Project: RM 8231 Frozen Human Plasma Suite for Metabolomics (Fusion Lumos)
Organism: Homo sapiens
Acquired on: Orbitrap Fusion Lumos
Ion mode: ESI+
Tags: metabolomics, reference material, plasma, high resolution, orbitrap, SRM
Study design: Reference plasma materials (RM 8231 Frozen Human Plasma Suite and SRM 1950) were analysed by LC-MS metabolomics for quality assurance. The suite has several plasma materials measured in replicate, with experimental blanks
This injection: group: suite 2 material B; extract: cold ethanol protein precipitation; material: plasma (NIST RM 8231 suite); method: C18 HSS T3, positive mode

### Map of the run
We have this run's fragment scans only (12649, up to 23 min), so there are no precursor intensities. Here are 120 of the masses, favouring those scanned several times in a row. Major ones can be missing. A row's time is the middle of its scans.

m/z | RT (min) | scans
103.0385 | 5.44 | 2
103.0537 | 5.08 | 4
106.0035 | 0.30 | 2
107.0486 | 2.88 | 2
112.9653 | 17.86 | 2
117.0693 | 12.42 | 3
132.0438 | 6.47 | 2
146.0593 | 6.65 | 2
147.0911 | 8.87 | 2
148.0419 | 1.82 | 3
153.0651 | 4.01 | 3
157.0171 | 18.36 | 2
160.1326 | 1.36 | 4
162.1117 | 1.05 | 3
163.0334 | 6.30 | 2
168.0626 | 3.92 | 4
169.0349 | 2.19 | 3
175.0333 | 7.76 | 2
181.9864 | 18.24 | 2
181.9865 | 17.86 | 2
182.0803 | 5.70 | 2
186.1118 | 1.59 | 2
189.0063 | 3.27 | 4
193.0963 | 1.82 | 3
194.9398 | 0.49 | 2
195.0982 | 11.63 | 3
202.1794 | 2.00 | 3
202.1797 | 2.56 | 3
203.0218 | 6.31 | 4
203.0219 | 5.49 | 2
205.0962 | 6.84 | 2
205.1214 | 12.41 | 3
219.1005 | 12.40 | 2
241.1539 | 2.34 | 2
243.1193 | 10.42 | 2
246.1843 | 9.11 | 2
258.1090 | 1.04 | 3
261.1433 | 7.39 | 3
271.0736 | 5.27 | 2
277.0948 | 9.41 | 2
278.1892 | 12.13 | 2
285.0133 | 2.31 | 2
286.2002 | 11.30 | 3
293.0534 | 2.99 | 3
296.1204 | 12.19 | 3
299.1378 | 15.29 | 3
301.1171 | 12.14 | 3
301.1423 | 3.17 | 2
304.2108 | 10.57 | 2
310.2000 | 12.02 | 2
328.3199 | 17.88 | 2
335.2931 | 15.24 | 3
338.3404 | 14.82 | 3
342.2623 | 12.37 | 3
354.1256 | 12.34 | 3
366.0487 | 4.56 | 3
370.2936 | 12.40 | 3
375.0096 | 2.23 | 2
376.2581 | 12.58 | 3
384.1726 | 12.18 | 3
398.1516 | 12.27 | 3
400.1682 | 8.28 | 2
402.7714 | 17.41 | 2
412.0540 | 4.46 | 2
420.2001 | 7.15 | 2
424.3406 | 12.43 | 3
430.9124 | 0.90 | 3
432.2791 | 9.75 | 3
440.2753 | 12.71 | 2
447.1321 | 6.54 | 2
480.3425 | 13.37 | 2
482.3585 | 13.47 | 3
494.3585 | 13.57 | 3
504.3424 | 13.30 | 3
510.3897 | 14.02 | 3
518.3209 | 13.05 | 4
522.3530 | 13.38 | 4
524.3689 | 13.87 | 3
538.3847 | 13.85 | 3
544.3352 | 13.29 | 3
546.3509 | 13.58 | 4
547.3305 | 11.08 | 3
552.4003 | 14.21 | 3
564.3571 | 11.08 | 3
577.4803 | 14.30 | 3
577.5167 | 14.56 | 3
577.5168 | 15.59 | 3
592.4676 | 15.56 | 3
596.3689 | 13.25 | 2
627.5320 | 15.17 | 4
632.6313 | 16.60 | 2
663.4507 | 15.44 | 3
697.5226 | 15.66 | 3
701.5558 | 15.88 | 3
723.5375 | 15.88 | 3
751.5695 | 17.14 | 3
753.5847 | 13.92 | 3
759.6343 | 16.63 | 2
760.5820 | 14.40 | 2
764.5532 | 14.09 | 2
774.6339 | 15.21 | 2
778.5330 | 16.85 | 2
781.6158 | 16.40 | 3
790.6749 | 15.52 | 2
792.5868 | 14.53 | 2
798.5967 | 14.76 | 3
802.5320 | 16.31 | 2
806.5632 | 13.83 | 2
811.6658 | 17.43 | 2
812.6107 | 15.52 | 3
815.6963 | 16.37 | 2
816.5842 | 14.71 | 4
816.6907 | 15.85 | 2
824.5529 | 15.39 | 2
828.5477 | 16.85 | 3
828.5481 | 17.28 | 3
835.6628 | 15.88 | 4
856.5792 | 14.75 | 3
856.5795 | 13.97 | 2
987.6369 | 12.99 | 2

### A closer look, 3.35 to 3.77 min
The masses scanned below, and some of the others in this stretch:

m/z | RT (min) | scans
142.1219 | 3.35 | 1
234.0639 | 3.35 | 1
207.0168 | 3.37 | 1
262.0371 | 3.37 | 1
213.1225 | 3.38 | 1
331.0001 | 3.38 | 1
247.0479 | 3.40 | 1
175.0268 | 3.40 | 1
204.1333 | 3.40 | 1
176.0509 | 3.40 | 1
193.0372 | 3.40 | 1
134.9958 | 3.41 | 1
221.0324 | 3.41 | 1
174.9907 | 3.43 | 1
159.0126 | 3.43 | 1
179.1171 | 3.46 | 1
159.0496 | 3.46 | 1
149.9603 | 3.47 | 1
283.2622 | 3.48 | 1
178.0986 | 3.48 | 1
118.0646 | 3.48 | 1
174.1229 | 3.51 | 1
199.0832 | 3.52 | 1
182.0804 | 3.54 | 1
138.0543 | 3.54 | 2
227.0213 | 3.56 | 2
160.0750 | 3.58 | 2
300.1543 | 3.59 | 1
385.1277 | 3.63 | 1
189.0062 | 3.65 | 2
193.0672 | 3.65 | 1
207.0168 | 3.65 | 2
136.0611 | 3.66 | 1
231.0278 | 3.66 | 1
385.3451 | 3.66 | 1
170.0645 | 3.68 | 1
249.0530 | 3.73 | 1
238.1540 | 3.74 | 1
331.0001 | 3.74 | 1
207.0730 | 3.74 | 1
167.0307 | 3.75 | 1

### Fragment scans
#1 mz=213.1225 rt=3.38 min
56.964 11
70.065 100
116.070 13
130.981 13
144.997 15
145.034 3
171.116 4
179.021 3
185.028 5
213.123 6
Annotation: C10H17N2O3+; most likely C10H16N2O3 as [M+H]+. No structure assigned. Class: Carboxylic acids and derivatives.
Annotated peaks:
70.065 C4H8N+
116.070 C5H10NO2+
213.123 precursor
Ranked candidates for C10H16N2O3 [M+H]+:
Pro-Pro, O=C(O)C1CCCN1C(=O)C1CCCN1 0.19
none of these 0.81

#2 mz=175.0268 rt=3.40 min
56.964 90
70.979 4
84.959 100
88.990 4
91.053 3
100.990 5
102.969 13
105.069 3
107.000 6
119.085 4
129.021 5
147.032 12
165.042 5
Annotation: Reads as calcium adduct ion (CaC5H11O4+).

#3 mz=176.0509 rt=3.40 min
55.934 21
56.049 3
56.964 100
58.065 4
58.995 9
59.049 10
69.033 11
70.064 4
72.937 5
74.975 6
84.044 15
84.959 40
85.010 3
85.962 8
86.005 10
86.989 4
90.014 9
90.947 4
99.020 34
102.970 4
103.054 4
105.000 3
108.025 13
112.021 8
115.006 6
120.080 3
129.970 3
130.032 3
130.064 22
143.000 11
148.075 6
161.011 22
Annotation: Small ions: 130.064 C9H8N+.

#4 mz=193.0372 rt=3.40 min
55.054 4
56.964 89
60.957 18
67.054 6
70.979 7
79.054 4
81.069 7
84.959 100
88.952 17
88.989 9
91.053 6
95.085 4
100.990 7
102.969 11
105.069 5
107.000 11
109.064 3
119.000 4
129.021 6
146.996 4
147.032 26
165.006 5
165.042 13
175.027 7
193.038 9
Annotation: Reads as calcium adduct ion (CaC5H13O5+).

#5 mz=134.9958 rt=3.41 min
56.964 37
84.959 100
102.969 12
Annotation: Reads as calcium adduct ion (CaC2H7O4+).

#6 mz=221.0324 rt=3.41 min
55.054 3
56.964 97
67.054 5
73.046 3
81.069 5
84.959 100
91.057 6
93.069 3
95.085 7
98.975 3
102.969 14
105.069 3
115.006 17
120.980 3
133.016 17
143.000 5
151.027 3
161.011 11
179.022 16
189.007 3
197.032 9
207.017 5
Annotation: Reads as calcium adduct ion (CaC6H13O6+).

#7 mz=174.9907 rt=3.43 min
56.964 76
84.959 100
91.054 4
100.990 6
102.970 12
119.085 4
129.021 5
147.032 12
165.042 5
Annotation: Reads as calcium adduct ion (CaC4H7O5+).

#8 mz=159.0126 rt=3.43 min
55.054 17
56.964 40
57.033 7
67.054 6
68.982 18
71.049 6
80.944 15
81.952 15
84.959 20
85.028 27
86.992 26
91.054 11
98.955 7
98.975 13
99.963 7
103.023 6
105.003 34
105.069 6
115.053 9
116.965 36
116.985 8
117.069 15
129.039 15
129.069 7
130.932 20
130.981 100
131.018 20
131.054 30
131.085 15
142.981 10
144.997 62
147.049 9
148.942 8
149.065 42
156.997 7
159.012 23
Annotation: Losses from the precursor: CO to 131.018, C2H4 to 130.981, C3H6 to 116.965. Small ions: 67.054 C5H7+, 57.033 C3H5O+, 55.054 C4H7+.

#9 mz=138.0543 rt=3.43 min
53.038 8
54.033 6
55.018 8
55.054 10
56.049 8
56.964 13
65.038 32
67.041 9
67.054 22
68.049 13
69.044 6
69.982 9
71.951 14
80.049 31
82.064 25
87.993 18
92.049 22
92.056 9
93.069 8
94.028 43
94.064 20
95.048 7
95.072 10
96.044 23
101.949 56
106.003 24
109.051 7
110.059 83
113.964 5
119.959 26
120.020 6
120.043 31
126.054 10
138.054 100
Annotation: Tentatively 1-(2-hydroxyethyl)pyrrole-2-carboxylic acid, O=C(O)c1cccn1CCO or a related isomer (C7H9NO3, [M+H-H2O]+).
Annotated peaks:
53.038 C4H5+
54.033 C3H4N+
55.018 C3H3O+
55.054 C4H7+
56.049 C3H6N+
65.038 C5H5+
67.054 C5H7+
68.049 C4H6N+
80.049 C5H6N+
82.064 C5H8N+
92.049 C6H6N+
94.028 C5H4NO+
94.064 C6H8N+
95.048 C6H7O+
96.044 C5H6NO+
110.059 C6H8NO+
120.043 C7H6NO+
138.054 precursor
Ranked candidates:
1-(2-hydroxyethyl)pyrrole-2-carboxylic acid, O=C(O)c1cccn1CCO as [M+H-H2O]+ 0.27
4,5-dihydro-1H-pyrano[3,4-b]pyrrol-7-one, O=C1OCCc2cc[nH]c21 as [M+H]+ 0.03
none of these 0.70

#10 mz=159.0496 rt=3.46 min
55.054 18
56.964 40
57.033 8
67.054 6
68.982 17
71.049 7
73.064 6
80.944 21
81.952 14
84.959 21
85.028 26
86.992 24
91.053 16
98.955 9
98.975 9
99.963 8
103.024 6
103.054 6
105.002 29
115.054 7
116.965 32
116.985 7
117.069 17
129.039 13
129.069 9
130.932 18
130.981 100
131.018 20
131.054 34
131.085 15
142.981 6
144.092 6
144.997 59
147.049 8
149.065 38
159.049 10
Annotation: Losses from the precursor: CO to 131.054, C2H4 to 131.018, CH2O to 129.039.

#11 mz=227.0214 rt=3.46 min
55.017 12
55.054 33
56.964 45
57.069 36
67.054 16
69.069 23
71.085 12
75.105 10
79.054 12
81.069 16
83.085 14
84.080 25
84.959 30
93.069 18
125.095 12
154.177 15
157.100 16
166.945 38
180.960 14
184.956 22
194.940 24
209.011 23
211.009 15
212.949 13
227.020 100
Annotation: Losses from the precursor: H2O to 209.011. Small ions: 79.054 C6H7+, 71.085 C5H11+, 69.069 C5H9+, 67.054 C5H7+, 57.069 C4H9+, 55.054 C4H7+, 55.017 C3H3O+.

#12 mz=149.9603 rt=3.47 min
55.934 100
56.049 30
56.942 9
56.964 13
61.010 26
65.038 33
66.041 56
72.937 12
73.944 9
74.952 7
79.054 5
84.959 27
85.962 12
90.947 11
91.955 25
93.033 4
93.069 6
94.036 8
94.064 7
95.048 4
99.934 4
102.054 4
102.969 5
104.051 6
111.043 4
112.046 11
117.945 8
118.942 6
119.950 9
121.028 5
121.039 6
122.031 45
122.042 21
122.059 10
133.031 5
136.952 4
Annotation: Reads as iron adduct ion (FeC2H6O4+). This scan alone may not settle the call.

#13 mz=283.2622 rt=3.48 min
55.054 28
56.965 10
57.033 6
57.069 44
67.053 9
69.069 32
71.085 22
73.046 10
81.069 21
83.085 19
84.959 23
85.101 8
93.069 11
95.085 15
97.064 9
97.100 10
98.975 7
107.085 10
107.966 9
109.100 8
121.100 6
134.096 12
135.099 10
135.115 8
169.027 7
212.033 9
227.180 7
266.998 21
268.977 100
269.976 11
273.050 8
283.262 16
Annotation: Ion formula C18H35O2+; adduct and structure open. Class: Fatty Acyls.
Annotated peaks:
55.054 C4H7+
57.033 C3H5O+
57.069 C4H9+
67.053 C5H7+
69.069 C5H9+
71.085 C5H11+
81.069 C6H9+
83.085 C6H11+
85.101 C6H13+
93.069 C7H9+
95.085 C7H11+
97.064 C6H9O+
97.100 C7H13+
107.085 C8H11+
109.100 C8H13+
121.100 C9H13+
135.115 C10H15+
283.262 precursor

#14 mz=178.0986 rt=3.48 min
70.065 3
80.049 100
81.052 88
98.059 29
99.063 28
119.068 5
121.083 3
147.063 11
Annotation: Small ions: 98.059 C5H8NO+, 80.049 C5H6N+.

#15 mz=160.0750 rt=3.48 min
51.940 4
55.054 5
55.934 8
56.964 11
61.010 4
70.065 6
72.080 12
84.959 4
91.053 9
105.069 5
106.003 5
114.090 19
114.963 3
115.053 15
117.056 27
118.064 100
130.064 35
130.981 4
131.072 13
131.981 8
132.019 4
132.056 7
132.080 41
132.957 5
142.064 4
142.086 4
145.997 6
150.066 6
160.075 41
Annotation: [M+H]+ of C10H9NO; probably Indole-3-acetaldehyde, O=CCc1c[nH]c2ccccc12 or a near isomer. Class: Indoles and derivatives.
Annotated peaks:
55.054 C4H7+
91.053 C7H7+
105.069 C8H9+
115.053 C9H7+
117.056 C8H7N+•
118.064 C8H8N+
130.064 C9H8N+
131.072 C9H9N+•
132.080 C9H10N+
142.064 C10H8N+
160.075 precursor
Ranked candidates for C10H9NO [M+H]+:
Indole-3-acetaldehyde, O=CCc1c[nH]c2ccccc12 0.39
none of these 0.61

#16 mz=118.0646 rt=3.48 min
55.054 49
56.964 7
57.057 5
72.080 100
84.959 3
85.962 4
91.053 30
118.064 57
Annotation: Ion formula probably C8H8N+. Possibly formed in the source.

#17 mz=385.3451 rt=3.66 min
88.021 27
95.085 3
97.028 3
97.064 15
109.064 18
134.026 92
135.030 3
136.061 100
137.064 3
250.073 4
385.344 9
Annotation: Small ions: 136.061 C5H6N5+, 109.064 C7H9O+, 97.064 C6H9O+.

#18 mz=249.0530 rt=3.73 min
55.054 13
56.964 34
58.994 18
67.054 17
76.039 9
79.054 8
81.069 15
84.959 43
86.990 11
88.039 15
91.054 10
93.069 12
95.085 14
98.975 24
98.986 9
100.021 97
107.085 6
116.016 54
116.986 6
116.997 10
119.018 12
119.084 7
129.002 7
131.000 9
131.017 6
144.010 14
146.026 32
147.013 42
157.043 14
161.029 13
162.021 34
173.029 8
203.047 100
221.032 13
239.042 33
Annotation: C8H13N2O5S+; most likely C8H12N2O5S as [M+H]+. No structure assigned. Class: Carboxylic acids and derivatives.
Annotated peaks:
55.054 C4H7+
58.994 C2H3S+
67.054 C5H7+
76.039 C2H6NO2+
79.054 C6H7+
81.069 C6H9+
86.990 C3H3OS+
88.039 C3H6NO2+
91.054 C7H7+
93.069 C7H9+
95.085 C7H11+
98.975 H3O4S+
100.021 C4H6NS+
107.085 C8H11+
116.016 C4H6NOS+
144.010 C5H6NO2S+
146.026 C5H8NO2S+
157.043 C6H9N2OS+
162.021 C5H8NO3S+
203.047 C7H11N2O3S+
Ranked candidates for C8H12N2O5S [M+H]+:
CC1(C(=O)O)NC(C(=O)NCC(=O)O)CS1 (in silico) 0.17
O=C(O)CNC(=O)C1CSCC(C(=O)O)N1 (in silico) 0.03
none of these 0.80

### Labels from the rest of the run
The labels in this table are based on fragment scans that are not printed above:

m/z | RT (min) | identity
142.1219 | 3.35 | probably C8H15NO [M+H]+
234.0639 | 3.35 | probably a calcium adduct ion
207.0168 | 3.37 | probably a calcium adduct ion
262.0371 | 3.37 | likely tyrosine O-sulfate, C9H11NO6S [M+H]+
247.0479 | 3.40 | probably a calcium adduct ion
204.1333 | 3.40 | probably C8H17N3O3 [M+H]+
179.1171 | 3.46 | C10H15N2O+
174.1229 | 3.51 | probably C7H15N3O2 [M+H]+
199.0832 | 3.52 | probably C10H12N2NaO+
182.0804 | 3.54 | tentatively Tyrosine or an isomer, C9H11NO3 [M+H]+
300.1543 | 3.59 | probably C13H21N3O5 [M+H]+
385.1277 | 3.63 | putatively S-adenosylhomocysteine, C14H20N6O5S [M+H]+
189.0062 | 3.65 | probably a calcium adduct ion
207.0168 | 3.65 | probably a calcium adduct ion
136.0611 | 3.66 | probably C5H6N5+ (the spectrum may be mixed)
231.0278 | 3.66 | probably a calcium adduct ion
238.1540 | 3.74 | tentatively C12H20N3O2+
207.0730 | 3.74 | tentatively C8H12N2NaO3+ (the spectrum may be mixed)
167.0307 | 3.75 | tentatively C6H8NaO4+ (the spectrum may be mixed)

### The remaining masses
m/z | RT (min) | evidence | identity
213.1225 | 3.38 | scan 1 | probably C10H16N2O3 [M+H]+
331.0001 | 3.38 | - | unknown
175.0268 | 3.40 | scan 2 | probably a calcium adduct ion
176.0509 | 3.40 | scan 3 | unknown
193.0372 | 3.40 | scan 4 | probably a calcium adduct ion
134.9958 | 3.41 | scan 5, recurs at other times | probably a calcium adduct ion (perhaps background, or a peak's tail)
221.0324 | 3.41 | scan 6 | probably a calcium adduct ion
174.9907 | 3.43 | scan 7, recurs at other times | probably a calcium adduct ion (perhaps background, or a peak's tail)
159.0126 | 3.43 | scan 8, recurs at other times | unknown (perhaps background, or a peak's tail)
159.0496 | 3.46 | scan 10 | unknown
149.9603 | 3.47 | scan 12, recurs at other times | probably an iron adduct ion (perhaps background, or a peak's tail)
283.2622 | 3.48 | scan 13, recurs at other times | C18H35O2+ (perhaps background, or a peak's tail)
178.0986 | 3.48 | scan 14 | unknown
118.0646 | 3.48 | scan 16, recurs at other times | tentatively C8H8N+ (perhaps background, or a peak's tail)
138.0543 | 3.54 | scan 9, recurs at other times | tentatively 1-(2-hydroxyethyl)pyrrole-2-carboxylic acid or an isomer, C7H9NO3 [M+H-H2O]+ (perhaps background, or a peak's tail)
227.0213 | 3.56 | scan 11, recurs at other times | unknown (perhaps background, or a peak's tail)
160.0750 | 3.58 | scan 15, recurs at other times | likely Indole-3-acetaldehyde or an isomer, C10H9NO [M+H]+ (perhaps background, or a peak's tail)
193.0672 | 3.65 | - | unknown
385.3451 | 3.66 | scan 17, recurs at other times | unknown (perhaps background, or a peak's tail)
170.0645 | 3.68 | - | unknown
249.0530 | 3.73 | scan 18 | probably C8H12N2O5S [M+H]+
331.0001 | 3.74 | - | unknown